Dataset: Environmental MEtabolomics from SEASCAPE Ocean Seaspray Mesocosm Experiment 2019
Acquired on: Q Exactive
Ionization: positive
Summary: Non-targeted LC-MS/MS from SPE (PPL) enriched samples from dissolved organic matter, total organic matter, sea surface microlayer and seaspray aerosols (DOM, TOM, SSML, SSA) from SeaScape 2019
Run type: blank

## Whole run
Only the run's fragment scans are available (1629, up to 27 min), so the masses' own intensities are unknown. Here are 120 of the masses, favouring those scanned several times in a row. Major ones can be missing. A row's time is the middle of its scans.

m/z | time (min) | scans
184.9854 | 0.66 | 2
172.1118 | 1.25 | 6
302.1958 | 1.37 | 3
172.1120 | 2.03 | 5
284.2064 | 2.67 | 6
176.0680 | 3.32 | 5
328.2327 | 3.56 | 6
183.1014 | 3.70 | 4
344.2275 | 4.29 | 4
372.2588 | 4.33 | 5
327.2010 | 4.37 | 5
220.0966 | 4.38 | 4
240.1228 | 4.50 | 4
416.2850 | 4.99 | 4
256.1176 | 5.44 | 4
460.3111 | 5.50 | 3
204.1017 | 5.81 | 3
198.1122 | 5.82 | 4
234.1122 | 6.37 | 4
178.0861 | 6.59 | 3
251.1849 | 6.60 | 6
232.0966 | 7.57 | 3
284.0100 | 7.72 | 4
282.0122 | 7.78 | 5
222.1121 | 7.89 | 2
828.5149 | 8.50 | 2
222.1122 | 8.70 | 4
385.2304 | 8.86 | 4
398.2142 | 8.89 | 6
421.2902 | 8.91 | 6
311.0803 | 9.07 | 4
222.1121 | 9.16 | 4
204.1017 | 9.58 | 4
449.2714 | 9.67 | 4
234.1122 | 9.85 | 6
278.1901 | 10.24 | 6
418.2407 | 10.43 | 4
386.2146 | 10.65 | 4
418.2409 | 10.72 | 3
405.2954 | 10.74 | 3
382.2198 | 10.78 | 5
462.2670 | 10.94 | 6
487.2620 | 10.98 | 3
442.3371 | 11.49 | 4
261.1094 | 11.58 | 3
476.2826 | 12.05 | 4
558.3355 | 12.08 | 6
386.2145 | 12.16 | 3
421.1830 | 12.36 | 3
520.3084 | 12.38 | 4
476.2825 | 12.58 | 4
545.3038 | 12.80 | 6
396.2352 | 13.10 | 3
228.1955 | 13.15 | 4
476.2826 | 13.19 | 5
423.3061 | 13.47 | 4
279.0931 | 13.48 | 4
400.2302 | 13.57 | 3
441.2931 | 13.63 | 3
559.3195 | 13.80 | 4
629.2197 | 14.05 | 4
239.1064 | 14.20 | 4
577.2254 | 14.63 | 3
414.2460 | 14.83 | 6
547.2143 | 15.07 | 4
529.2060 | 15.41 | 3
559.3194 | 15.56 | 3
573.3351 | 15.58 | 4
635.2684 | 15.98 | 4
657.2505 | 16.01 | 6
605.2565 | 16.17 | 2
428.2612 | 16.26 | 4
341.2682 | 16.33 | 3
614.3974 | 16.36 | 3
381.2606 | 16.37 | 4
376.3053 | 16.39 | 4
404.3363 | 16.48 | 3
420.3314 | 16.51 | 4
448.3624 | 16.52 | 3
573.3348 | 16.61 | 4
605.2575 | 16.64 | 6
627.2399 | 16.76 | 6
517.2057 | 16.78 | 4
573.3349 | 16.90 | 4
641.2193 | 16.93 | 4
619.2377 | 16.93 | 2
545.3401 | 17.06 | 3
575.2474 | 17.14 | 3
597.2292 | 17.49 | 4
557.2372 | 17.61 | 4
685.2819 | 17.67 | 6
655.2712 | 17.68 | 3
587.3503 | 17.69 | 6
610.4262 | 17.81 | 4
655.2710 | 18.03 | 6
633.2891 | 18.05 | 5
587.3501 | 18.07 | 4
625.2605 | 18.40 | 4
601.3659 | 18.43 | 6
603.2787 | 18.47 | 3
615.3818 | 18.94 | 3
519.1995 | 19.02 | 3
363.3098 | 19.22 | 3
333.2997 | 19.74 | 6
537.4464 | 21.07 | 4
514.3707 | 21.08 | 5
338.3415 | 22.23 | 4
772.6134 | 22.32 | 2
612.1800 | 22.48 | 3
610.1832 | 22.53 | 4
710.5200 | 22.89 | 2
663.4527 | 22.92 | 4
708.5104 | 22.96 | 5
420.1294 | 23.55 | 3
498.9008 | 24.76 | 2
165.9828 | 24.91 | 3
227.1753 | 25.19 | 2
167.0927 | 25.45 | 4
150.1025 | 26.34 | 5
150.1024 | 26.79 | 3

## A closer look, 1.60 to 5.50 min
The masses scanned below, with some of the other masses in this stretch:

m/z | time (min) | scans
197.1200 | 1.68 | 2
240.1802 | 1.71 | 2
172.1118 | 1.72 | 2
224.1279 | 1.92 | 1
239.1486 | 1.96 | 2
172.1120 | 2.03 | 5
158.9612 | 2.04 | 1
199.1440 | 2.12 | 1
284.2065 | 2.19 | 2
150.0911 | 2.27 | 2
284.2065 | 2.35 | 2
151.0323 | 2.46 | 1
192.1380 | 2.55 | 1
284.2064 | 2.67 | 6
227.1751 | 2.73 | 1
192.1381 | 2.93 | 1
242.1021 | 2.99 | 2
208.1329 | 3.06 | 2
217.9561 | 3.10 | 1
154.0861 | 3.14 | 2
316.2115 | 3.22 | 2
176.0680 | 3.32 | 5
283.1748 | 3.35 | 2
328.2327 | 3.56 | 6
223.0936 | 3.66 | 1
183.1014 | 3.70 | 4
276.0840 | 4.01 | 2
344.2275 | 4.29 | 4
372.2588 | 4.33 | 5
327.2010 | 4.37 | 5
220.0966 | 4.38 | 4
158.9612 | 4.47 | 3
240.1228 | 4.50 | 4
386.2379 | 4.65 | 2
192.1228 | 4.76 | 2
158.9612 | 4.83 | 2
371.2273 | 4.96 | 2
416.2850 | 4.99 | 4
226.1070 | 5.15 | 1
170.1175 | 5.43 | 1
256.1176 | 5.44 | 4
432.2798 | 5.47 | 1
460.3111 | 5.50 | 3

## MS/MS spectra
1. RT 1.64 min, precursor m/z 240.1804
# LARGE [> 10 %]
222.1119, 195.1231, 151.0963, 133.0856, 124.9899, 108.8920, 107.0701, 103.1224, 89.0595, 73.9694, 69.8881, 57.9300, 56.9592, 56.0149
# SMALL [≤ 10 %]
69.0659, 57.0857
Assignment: C10H26NO5+; most likely C10H22O5 as [M+NH4]+. No structure assigned. (p = 0.88). Class: Organooxygen compounds. This scan alone may not settle the call.
Fragment ions: 89.0595 C4H9O2+; 107.0701 C4H11O3+; 151.0963 C6H15O4+ (C4H11NO lost); 195.1231 C8H19O5+ (C2H7N lost)
Ranked candidates for C10H22O5 [M+NH4]+: 39% 3,6,9,12-Tetraoxatetradecan-1-ol, CCOCCOCCOCCOCCO; 61% something else

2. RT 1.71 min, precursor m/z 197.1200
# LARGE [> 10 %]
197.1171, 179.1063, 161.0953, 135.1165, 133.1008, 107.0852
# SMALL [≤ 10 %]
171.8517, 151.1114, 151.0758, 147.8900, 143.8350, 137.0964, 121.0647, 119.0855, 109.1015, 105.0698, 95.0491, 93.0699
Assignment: No confident match or formula.

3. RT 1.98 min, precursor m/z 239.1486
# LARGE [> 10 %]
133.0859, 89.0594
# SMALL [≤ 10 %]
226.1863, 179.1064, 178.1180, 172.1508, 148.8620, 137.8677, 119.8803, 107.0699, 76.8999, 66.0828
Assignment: Likely pentaethylene glycol, OCCOCCOCCOCCOCCO (C10H22O6, [M+H]+). (p = 0.87).
Fragment ions: 89.0594 C4H9O2+; 107.0699 C4H11O3+; 133.0859 C6H13O3+
Ranked candidates for C10H22O6 [M+H]+: 87% pentaethylene glycol, OCCOCCOCCOCCOCCO; 13% something else

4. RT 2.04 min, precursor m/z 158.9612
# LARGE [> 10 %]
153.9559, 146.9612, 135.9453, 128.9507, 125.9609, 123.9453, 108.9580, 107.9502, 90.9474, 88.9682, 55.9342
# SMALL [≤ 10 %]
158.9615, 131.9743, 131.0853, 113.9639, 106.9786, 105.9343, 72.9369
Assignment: Likely inorganic or metal-containing ion. (p = 0.80)

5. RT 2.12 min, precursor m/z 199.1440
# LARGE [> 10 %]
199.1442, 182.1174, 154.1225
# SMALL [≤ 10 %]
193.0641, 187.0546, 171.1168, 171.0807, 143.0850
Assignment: C10H19N2O2+; most likely C10H18N2O2 as [M+H]+. No structure assigned. (p = 0.70).
Fragment ions: 154.1225 C9H16NO+ (CH3NO lost); 182.1174 C10H16NO2+ (NH3 lost); 199.1442 C10H19N2O2+ precursor

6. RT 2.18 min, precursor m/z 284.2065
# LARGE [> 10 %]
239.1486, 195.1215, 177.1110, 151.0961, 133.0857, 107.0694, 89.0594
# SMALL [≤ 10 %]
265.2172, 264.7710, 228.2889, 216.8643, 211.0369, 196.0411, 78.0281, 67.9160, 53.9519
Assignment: [M+NH4]+ of C12H26O6; best candidate, uncertain: 3,6,9,12,15-Pentaoxaheptadecan-1-ol, CCOCCOCCOCCOCCOCCO. (p = 0.53). Class: Organooxygen compounds.
Fragment ions: 89.0594 C4H9O2+; 107.0694 C4H11O3+; 133.0857 C6H13O3+; 151.0961 C6H15O4+; 195.1215 C8H19O5+ (C4H11NO lost); 239.1486 C10H23O6+ (C2H7N lost)
Ranked candidates for C12H26O6 [M+NH4]+: 53% 3,6,9,12,15-Pentaoxaheptadecan-1-ol, CCOCCOCCOCCOCCOCCO; 47% something else

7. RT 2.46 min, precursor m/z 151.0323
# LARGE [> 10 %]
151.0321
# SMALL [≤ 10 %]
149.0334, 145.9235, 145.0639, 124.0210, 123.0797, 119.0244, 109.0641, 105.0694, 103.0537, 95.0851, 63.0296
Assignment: Best ion formula, uncertain: C7H7N2S+.

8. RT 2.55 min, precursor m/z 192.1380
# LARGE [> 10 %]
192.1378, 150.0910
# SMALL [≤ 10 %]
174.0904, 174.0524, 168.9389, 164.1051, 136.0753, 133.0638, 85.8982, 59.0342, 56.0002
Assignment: C12H18NO+; most likely C12H17NO as [M+H]+. No structure assigned. (p = 0.85).
Fragment ions: 133.0638 C9H9O+ (C3H9N lost); 136.0753 C8H10NO+ (C4H8 lost); 150.0910 C9H12NO+ (C3H6 lost); 192.1378 C12H18NO+ precursor

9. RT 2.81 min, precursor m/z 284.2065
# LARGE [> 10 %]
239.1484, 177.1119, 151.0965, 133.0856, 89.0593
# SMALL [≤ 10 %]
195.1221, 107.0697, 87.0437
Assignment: [M+NH4]+ of C12H26O6; best candidate, uncertain: 3,6,9,12,15-Pentaoxaheptadecan-1-ol, CCOCCOCCOCCOCCOCCO. (p = 0.54).
Fragment ions: 89.0593 C4H9O2+; 107.0697 C4H11O3+; 133.0856 C6H13O3+; 151.0965 C6H15O4+; 195.1221 C8H19O5+ (C4H11NO lost); 239.1484 C10H23O6+ (C2H7N lost)
Ranked candidates for C12H26O6 [M+NH4]+: 54% 3,6,9,12,15-Pentaoxaheptadecan-1-ol, CCOCCOCCOCCOCCOCCO; 46% something else

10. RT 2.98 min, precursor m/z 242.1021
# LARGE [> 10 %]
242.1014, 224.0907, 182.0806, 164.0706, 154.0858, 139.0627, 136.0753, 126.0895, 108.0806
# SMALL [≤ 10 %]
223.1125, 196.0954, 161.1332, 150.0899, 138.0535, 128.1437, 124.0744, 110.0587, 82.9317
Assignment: C11H16NO5+; most likely C11H15NO5 as [M+H]+. No structure assigned. (p = 0.85).
Fragment ions: 108.0806 C7H10N+; 136.0753 C8H10NO+; 139.0627 C7H9NO2+•; 154.0858 C8H12NO2+ (C3H4O3 lost); 164.0706 C9H10NO2+ (C2H6O3 lost); 182.0806 C9H12NO3+ (C2H4O2 lost); 224.0907 C11H14NO4+ (H2O lost); 242.1014 C11H16NO5+ precursor

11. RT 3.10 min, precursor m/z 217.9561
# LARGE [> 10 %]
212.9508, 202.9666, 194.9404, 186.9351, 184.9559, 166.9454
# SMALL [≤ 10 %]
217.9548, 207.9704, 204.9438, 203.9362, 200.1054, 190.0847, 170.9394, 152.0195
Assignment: Likely inorganic or metal-containing ion. (p = 0.80)

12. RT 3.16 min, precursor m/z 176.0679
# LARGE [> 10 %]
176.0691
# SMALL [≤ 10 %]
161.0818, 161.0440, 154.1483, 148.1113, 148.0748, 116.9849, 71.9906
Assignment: Best ion formula, uncertain: C8H11NNaO2+. This scan alone may not settle the call.

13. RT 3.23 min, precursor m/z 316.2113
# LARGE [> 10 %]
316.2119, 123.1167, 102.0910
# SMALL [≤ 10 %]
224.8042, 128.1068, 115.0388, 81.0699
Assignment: C16H30NO5+; most likely C16H29NO5 as [M+H]+. No structure assigned. (p = 0.90).
Fragment ions: 102.0910 C5H12NO+; 115.0388 C5H7O3+; 123.1167 C9H15+; 128.1068 C7H14NO+; 316.2119 C16H30NO5+ precursor
Ranked candidates for C16H29NO5 [M+H]+: 11% COC(=O)CCC(=O)OCCN1C(C)(C)CC(O)CC1(C)C; 3% CC1(C)CC(OC(=O)CCCC(=O)O)CC(C)(C)N1CCO (in silico); 3% COC(=O)CCC(=O)OC1CC(C)(C)N(CCO)C(C)(C)C1 (in silico); 83% something else

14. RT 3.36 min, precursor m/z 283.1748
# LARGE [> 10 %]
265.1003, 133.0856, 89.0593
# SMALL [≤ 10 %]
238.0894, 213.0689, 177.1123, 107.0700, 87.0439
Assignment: Likely Hexaethylene glycol, OCCOCCOCCOCCOCCOCCO (C12H26O7, [M+H]+). (p = 0.72).
Fragment ions: 89.0593 C4H9O2+; 107.0700 C4H11O3+; 133.0856 C6H13O3+; 177.1123 C8H17O4+
Ranked candidates for C12H26O7 [M+H]+: 72% Hexaethylene glycol, OCCOCCOCCOCCOCCOCCO; 28% something else

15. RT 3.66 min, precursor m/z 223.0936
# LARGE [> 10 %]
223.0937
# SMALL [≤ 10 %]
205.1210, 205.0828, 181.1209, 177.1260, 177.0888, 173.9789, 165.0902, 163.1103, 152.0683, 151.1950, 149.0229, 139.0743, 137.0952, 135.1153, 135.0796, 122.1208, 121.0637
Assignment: Best ion formula, uncertain: C10H16NaO4+. This scan alone may not settle the call.

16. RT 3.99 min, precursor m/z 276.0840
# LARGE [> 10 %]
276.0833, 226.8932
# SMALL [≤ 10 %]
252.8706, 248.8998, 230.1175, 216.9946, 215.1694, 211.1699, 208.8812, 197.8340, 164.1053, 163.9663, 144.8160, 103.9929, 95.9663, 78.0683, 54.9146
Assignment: Composition C12H15NNaO5+; not identified further. Another ion of the same compound would help confirm this.

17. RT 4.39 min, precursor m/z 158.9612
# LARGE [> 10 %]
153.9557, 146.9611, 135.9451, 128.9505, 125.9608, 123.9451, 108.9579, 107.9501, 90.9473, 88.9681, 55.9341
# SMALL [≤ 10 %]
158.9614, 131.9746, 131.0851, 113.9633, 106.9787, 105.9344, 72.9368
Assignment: Likely inorganic or metal-containing ion. (p = 0.80)

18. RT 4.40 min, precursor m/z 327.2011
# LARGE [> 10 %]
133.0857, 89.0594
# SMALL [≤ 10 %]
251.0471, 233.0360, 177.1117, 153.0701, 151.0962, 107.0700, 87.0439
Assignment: [M+H]+ of C14H30O8; best candidate, uncertain: heptaethylene glycol, OCCOCCOCCOCCOCCOCCOCCO. (p = 0.57).
Fragment ions: 89.0594 C4H9O2+; 107.0700 C4H11O3+; 133.0857 C6H13O3+; 153.0701 C12H9+; 177.1117 C8H17O4+
Ranked candidates for C14H30O8 [M+H]+: 57% heptaethylene glycol, OCCOCCOCCOCCOCCOCCOCCO; 43% something else

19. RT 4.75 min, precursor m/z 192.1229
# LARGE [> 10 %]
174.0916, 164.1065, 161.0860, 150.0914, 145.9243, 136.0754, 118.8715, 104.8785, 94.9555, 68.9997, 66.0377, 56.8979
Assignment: Best ion formula, uncertain: C8H18NO4+. This scan alone may not settle the call.

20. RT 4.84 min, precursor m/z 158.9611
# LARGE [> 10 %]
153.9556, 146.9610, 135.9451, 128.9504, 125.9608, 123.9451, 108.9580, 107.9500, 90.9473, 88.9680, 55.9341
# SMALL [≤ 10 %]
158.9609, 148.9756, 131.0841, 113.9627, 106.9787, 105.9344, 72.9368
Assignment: Likely inorganic or metal-containing ion. (p = 0.80)

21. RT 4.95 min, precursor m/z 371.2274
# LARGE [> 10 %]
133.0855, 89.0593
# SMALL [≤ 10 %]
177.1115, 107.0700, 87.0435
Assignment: Likely Octaethylene glycol, OCCOCCOCCOCCOCCOCCOCCOCCO (C16H34O9, [M+H]+). (p = 0.78).
Fragment ions: 87.0435 C4H7O2+; 89.0593 C4H9O2+; 107.0700 C4H11O3+; 133.0855 C6H13O3+
Ranked candidates for C16H34O9 [M+H]+: 78% Octaethylene glycol, OCCOCCOCCOCCOCCOCCOCCOCCO; 22% something else

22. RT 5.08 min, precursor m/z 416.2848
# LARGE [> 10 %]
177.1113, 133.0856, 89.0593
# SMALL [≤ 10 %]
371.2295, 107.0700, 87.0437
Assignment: C18H42NO9+; most likely C18H38O9 as [M+NH4]+. No structure assigned. (p = 0.81).
Fragment ions: 87.0437 C4H7O2+; 89.0593 C4H9O2+; 107.0700 C4H11O3+; 133.0856 C6H13O3+; 177.1113 C8H17O4+
Ranked candidates for C18H38O9 [M+NH4]+: 41% 3,6,9,12,15,18,21,24-octaoxahexacosan-1-ol, CCOCCOCCOCCOCCOCCOCCOCCOCCO; 59% something else

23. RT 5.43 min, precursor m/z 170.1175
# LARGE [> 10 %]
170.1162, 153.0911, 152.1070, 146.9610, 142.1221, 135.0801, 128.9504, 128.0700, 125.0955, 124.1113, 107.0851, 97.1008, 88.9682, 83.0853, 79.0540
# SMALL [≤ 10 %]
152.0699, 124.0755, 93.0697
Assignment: Composition C9H16NO2+; not identified further. (p = 0.99).
Fragment ions: 79.0540 C6H7+ (C3H9NO2 lost); 83.0853 C6H11+ (C3H5NO2 lost); 93.0697 C7H9+ (C2H7NO2 lost); 97.1008 C7H13+ (C2H3NO2 lost); 107.0851 C8H11+ (CH5NO2 lost); 124.0755 C7H10NO+ (C2H6O lost); 124.1113 C8H14N+ (CH2O2 lost); 125.0955 C8H13O+ (CH3NO lost); 128.0700 C6H10NO2+ (C3H6 lost); 135.0801 C9H11O+ (H2O + NH3 lost); 142.1221 C8H16NO+ (CO lost); 152.1070 C9H14NO+ (H2O lost); 153.0911 C9H13O2+ (NH3 lost); 170.1162 C9H16NO2+ precursor

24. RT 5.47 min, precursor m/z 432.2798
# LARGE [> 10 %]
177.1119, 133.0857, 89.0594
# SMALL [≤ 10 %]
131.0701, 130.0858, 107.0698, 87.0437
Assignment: Likely Nonaethylene glycol, OCCOCCOCCOCCOCCOCCOCCOCCOCCO (C18H38O10, [M+NH4]+). (p = 0.86).
Fragment ions: 87.0437 C4H7O2+; 89.0594 C4H9O2+; 107.0698 C4H11O3+; 133.0857 C6H13O3+; 177.1119 C8H17O4+
Ranked candidates for C18H38O10 [M+NH4]+: 86% Nonaethylene glycol, OCCOCCOCCOCCOCCOCCOCCOCCOCCO; 14% something else

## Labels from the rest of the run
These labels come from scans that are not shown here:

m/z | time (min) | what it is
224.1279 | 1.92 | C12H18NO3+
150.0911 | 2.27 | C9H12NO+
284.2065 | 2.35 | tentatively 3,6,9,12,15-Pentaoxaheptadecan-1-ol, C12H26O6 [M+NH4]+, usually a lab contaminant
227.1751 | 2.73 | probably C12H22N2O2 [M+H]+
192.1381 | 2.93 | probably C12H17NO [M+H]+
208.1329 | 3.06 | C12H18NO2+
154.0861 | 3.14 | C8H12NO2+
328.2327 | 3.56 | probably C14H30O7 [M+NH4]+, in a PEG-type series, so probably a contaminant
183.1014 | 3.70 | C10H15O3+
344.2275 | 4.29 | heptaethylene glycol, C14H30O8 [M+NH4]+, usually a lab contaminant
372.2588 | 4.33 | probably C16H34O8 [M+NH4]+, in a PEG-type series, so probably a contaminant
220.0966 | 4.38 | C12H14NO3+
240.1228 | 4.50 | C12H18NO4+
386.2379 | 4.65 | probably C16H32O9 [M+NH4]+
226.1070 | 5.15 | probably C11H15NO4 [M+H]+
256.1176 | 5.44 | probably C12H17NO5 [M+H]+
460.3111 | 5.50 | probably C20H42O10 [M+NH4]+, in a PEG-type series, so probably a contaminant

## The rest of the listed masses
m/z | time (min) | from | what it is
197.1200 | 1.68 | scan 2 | unknown
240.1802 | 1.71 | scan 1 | probably C10H22O5 [M+NH4]+
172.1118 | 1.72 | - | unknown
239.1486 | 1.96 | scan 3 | likely pentaethylene glycol, C10H22O6 [M+H]+, usually a lab contaminant
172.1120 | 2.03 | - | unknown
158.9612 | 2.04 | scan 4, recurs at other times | probably an inorganic or metal-containing ion (perhaps background, or a peak's tail)
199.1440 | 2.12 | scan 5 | probably C10H18N2O2 [M+H]+
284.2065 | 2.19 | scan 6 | tentatively 3,6,9,12,15-Pentaoxaheptadecan-1-ol, C12H26O6 [M+NH4]+, usually a lab contaminant
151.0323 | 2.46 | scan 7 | tentatively C7H7N2S+
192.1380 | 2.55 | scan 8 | probably C12H17NO [M+H]+
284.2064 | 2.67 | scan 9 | tentatively 3,6,9,12,15-Pentaoxaheptadecan-1-ol, C12H26O6 [M+NH4]+, usually a lab contaminant
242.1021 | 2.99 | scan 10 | probably C11H15NO5 [M+H]+
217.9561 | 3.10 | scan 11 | probably an inorganic or metal-containing ion
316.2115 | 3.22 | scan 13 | probably C16H29NO5 [M+H]+
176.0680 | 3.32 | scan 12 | tentatively C8H11NNaO2+
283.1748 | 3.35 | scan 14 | likely Hexaethylene glycol, C12H26O7 [M+H]+, usually a lab contaminant
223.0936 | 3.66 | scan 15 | tentatively C10H16NaO4+
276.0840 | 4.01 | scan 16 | probably C12H15NNaO5+
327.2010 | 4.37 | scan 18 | tentatively heptaethylene glycol, C14H30O8 [M+H]+, usually a lab contaminant
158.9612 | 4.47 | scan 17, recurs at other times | probably an inorganic or metal-containing ion (perhaps background, or a peak's tail)
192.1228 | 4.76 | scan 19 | tentatively C8H18NO4+
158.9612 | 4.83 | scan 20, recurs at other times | probably an inorganic or metal-containing ion (perhaps background, or a peak's tail)
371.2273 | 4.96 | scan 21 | likely Octaethylene glycol, C16H34O9 [M+H]+, usually a lab contaminant
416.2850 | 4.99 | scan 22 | probably C18H38O9 [M+NH4]+, in a PEG-type series, so probably a contaminant
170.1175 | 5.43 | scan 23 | C9H16NO2+
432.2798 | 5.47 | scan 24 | likely Nonaethylene glycol, C18H38O10 [M+NH4]+, usually a lab contaminant